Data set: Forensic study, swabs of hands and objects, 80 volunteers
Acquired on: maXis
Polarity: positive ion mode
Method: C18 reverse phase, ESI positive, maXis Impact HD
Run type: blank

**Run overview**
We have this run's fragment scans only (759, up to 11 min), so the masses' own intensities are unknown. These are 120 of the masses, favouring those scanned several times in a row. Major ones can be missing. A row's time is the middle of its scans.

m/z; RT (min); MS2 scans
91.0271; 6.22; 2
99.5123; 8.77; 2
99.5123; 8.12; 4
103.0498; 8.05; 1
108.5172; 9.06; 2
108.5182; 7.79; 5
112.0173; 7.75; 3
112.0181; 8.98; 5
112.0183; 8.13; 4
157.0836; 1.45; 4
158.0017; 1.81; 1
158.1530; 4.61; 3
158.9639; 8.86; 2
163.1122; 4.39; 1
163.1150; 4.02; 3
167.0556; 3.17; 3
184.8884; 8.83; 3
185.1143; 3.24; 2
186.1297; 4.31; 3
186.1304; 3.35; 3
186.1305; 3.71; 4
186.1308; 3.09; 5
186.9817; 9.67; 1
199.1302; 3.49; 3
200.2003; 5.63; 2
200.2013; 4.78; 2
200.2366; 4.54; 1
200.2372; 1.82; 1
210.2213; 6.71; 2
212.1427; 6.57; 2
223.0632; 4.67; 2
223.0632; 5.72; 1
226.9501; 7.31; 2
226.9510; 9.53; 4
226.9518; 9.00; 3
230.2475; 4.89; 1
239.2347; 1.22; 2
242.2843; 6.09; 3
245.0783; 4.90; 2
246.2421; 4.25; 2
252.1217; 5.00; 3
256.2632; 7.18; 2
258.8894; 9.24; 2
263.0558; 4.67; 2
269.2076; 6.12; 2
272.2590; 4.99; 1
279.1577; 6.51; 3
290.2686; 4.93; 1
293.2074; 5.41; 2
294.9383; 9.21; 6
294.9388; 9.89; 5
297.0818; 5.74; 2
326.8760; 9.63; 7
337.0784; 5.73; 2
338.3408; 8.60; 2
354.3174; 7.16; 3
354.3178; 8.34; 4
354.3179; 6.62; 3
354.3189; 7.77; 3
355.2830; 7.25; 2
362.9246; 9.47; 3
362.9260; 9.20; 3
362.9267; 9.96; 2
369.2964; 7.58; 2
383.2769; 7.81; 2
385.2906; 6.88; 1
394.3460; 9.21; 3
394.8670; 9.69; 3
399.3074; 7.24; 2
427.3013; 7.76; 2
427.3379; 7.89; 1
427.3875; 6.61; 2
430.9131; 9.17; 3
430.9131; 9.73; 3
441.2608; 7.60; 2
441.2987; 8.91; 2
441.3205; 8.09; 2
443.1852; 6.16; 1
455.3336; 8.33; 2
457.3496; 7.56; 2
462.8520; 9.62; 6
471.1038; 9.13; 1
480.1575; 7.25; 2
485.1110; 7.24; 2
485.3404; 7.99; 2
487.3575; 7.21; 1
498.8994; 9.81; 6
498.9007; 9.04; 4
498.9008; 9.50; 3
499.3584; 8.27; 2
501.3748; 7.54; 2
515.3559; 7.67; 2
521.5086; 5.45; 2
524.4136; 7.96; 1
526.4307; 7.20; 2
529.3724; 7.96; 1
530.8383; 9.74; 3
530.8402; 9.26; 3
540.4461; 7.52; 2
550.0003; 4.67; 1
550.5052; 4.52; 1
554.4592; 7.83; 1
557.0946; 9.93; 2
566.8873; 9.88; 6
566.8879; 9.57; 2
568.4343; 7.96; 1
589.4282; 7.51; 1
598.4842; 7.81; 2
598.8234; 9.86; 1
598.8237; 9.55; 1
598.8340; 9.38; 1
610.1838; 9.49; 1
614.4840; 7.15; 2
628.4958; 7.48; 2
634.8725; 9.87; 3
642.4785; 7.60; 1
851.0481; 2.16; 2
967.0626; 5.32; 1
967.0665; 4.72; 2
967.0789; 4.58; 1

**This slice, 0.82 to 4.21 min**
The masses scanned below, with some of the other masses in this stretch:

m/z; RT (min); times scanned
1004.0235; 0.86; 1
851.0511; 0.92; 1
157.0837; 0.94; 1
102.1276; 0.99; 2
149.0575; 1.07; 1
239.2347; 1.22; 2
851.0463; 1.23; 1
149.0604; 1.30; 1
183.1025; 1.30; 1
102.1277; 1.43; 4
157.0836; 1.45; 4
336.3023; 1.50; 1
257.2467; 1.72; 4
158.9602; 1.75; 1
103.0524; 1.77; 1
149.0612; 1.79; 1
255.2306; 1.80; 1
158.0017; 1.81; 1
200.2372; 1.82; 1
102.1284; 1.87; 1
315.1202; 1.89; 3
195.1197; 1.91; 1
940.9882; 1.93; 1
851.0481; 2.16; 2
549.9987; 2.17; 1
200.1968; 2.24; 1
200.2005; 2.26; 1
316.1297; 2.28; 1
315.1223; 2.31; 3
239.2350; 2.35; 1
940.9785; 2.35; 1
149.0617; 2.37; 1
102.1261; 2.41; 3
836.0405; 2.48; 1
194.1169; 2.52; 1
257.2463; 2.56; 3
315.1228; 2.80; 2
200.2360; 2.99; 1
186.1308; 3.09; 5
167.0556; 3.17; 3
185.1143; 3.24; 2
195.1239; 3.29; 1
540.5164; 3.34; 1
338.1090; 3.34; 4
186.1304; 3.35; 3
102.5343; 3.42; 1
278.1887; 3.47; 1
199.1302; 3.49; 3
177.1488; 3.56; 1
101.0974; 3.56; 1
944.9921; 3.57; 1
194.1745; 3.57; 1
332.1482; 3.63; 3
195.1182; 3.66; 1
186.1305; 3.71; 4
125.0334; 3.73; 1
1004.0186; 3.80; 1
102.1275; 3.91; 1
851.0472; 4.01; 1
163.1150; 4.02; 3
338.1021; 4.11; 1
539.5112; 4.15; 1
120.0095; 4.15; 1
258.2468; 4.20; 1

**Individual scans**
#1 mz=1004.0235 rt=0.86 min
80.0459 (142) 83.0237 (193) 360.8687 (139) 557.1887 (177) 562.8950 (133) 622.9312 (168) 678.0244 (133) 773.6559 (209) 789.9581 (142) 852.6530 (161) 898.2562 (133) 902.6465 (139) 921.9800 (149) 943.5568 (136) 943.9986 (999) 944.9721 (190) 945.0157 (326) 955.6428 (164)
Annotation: Losses from the precursor: C2H4O2 to 943.9986. No formula scored well. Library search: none.

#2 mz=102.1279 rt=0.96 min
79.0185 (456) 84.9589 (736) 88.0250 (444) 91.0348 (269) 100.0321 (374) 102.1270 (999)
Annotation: Tentative composition C6H16N+. A better scan would help confirm this. Some main peaks are unassigned, so the spectrum may be mixed.

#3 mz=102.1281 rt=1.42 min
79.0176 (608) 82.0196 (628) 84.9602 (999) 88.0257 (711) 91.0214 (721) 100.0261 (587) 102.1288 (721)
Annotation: Tentative composition C6H16N+. A better scan would help confirm this. Some main peaks are unassigned, so the spectrum may be mixed.

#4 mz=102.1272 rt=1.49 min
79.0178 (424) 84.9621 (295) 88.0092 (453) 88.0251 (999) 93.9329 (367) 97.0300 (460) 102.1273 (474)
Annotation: Tentative composition C6H16N+. A better scan would help confirm this. Some main peaks are unassigned, so the spectrum may be mixed.

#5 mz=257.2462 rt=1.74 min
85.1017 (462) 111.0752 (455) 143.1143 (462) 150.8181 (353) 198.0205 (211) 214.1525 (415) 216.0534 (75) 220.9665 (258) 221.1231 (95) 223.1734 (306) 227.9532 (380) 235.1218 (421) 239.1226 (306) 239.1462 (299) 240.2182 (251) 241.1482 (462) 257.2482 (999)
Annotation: Tentative composition C16H33O2+. A better scan would help confirm this. Some main peaks are unassigned, so the spectrum may be mixed.

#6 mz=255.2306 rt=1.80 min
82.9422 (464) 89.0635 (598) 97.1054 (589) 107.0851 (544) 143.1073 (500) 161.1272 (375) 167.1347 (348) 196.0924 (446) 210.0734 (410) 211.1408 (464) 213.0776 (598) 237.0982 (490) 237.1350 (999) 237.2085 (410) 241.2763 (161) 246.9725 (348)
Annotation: Tentative composition C16H31O2+. Some main peaks are unassigned, so the spectrum may be mixed.

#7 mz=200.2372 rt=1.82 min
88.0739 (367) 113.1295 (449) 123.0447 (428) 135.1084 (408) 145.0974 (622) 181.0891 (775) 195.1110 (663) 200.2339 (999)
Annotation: Tentative composition C13H30N+.

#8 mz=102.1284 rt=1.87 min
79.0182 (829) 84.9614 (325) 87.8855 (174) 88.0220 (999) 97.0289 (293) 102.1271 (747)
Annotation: No formula scored well. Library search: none.

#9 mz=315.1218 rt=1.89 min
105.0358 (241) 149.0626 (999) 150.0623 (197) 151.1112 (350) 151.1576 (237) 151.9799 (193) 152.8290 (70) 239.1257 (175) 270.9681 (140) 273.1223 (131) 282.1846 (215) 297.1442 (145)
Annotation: Tentative composition C18H19O5+. A better scan would help confirm this. Some main peaks are unassigned, so the spectrum may be mixed.

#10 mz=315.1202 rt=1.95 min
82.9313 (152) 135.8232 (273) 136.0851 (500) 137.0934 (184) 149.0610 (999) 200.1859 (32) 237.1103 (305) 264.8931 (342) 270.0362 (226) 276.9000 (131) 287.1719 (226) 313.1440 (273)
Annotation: Tentative composition C18H19O5+. A better scan would help confirm this. Some main peaks are unassigned, so the spectrum may be mixed.

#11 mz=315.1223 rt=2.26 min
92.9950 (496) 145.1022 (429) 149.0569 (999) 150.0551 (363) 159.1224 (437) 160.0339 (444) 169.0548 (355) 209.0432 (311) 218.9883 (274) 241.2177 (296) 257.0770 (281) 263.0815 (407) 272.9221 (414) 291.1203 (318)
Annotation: Tentative composition C18H19O5+. A better scan would help confirm this. Some main peaks are unassigned, so the spectrum may be mixed.

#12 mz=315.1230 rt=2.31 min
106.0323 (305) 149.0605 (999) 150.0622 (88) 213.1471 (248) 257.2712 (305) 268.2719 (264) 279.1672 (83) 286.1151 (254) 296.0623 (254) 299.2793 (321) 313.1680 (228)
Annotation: Tentative composition C18H19O5+. A better scan would help confirm this. Some main peaks are unassigned, so the spectrum may be mixed.

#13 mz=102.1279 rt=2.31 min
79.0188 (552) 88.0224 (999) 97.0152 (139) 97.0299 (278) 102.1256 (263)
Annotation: Tentative composition C6H16N+. Some main peaks are unassigned, so the spectrum may be mixed.

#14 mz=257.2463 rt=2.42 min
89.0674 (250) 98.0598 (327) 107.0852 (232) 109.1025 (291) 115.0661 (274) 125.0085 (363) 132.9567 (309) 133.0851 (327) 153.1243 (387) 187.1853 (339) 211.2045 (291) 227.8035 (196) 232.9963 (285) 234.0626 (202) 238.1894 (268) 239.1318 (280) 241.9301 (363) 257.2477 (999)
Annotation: Tentative composition C16H33O2+. Some main peaks are unassigned, so the spectrum may be mixed.

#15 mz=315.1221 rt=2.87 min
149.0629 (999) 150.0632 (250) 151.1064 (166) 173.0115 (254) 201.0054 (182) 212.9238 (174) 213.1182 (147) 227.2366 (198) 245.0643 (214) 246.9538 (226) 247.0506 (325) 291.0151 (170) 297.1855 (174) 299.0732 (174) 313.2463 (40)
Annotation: Tentative composition C18H19O5+. A better scan would help confirm this. Some main peaks are unassigned, so the spectrum may be mixed.

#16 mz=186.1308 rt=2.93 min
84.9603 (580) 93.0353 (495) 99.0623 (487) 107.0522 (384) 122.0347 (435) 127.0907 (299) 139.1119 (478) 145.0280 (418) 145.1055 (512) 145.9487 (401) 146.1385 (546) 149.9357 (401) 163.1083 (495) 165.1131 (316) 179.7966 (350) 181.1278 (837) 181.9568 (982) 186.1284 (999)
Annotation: No formula scored well. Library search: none.

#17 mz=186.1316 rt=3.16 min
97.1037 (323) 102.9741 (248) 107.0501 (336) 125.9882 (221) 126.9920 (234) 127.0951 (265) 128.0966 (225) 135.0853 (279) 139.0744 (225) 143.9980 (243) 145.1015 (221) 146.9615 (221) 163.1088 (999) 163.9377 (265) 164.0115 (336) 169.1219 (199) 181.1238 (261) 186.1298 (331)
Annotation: No formula scored well. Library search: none.

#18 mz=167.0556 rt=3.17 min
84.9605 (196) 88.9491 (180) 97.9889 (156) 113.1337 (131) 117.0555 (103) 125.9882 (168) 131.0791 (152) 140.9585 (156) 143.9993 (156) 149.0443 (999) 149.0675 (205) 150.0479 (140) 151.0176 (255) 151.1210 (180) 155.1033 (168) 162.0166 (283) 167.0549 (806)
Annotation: Losses from the precursor: H2O to 149.0443, HCl to 131.0791. Ranked ion formulas (unconfirmed): C6H7N4O2+, score 0.21. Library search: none.

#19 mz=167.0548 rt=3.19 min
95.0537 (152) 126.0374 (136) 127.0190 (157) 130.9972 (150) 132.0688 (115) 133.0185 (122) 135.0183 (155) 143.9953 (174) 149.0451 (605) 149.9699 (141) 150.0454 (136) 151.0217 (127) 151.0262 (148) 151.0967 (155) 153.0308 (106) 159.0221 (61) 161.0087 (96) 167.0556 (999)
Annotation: Tentative composition C5H11O6+. The call may need more than this one scan. Some main peaks are unassigned, so the spectrum may be mixed.

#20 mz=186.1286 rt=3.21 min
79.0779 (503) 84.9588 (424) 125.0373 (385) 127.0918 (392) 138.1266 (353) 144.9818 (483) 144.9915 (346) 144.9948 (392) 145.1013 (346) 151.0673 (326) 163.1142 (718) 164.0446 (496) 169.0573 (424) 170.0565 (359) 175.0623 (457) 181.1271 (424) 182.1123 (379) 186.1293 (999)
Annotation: Losses from the precursor: CH4S to 138.1266. No formula scored well. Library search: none.

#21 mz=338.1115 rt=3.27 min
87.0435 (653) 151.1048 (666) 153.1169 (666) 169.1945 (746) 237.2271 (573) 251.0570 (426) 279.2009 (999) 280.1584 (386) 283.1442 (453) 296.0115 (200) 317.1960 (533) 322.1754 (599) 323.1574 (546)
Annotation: No formula scored well. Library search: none.

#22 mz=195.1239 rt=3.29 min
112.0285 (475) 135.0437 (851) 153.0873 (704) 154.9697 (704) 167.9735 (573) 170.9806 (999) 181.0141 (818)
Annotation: Tentative composition C9H15N4O+. Another ion of the same compound would help confirm this.

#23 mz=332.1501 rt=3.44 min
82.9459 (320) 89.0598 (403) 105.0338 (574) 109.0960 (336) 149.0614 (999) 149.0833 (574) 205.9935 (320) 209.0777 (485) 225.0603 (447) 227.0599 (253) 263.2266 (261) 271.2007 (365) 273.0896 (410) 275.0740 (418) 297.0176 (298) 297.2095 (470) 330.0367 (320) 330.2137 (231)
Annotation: No formula scored well. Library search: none.

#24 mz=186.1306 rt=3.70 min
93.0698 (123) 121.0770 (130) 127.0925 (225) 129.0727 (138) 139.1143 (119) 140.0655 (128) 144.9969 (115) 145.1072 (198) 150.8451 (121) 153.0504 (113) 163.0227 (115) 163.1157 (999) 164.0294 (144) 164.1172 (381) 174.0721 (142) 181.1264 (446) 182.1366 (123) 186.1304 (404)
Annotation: No formula scored well. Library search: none.

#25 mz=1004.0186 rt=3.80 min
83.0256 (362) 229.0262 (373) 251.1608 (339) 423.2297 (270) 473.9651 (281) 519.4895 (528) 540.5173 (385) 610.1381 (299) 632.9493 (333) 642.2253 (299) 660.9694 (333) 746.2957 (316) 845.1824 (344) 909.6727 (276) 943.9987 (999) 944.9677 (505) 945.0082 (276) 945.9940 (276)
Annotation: Losses from the precursor: C2H4O2 to 943.9987. No formula scored well. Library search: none.

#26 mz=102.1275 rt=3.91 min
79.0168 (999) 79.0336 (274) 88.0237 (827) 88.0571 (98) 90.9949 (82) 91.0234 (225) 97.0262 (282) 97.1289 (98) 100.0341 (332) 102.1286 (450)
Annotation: Tentative composition C6H16N+. Some main peaks are unassigned, so the spectrum may be mixed.

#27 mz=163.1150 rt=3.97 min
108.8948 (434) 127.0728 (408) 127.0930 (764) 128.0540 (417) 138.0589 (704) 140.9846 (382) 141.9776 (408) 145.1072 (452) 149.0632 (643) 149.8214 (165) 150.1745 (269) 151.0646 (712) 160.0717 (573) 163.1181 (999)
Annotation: Losses from the precursor: 2 H2O to 127.0930. No formula scored well. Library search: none.

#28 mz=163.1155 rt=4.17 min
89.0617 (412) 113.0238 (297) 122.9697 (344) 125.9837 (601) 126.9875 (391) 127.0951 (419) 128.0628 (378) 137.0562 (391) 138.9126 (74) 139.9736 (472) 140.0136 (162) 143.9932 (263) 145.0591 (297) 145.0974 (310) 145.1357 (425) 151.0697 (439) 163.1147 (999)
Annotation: Losses from the precursor: 2 H2O to 127.0951. No formula scored well. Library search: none.

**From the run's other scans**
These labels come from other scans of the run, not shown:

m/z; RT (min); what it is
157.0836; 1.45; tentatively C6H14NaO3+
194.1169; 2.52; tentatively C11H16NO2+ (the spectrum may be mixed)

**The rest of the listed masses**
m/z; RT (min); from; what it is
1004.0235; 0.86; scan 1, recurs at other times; unassigned (perhaps background, or a peak's tail)
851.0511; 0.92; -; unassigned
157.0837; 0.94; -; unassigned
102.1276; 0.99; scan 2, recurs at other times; tentatively C6H16N+ (the spectrum may be mixed) (perhaps background, or a peak's tail)
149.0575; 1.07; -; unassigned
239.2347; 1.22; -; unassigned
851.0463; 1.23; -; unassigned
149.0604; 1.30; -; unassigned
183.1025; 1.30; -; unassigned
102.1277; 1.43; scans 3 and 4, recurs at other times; tentatively C6H16N+ (the spectrum may be mixed) (perhaps background, or a peak's tail)
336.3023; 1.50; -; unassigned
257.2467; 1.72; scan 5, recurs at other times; tentatively C16H33O2+ (the spectrum may be mixed) (perhaps background, or a peak's tail)
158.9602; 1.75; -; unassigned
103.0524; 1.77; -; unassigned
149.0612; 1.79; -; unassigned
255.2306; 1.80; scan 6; tentatively C16H31O2+ (the spectrum may be mixed)
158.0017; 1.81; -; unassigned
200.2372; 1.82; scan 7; tentatively C13H30N+
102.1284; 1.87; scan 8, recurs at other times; unassigned (perhaps background, or a peak's tail)
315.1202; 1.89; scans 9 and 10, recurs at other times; tentatively C18H19O5+ (the spectrum may be mixed) (perhaps background, or a peak's tail)
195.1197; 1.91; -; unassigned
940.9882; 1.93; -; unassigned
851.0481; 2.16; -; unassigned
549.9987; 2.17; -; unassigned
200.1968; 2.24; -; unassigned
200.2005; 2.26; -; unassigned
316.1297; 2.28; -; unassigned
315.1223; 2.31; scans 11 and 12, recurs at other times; tentatively C18H19O5+ (the spectrum may be mixed) (perhaps background, or a peak's tail)
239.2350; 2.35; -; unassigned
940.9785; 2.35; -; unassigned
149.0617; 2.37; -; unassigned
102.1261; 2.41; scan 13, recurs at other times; tentatively C6H16N+ (the spectrum may be mixed) (perhaps background, or a peak's tail)
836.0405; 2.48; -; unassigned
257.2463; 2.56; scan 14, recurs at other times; tentatively C16H33O2+ (the spectrum may be mixed) (perhaps background, or a peak's tail)
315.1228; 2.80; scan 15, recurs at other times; tentatively C18H19O5+ (the spectrum may be mixed) (perhaps background, or a peak's tail)
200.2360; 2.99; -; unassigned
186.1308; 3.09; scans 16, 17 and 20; unassigned
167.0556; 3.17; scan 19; tentatively C5H11O6+ (the spectrum may be mixed)
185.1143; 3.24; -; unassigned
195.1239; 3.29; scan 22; tentatively C9H15N4O+
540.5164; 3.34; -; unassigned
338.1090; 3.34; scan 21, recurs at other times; unassigned (perhaps background, or a peak's tail)
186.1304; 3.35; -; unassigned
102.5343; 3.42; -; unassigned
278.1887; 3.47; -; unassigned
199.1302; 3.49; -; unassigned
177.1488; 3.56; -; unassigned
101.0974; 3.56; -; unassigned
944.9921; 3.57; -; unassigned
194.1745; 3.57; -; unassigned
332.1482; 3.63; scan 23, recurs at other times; unassigned (perhaps background, or a peak's tail)
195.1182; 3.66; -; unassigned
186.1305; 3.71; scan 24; unassigned
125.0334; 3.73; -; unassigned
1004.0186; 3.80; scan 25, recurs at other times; unassigned (perhaps background, or a peak's tail)
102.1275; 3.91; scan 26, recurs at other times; tentatively C6H16N+ (the spectrum may be mixed) (perhaps background, or a peak's tail)
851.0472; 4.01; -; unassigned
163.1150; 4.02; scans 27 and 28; unassigned
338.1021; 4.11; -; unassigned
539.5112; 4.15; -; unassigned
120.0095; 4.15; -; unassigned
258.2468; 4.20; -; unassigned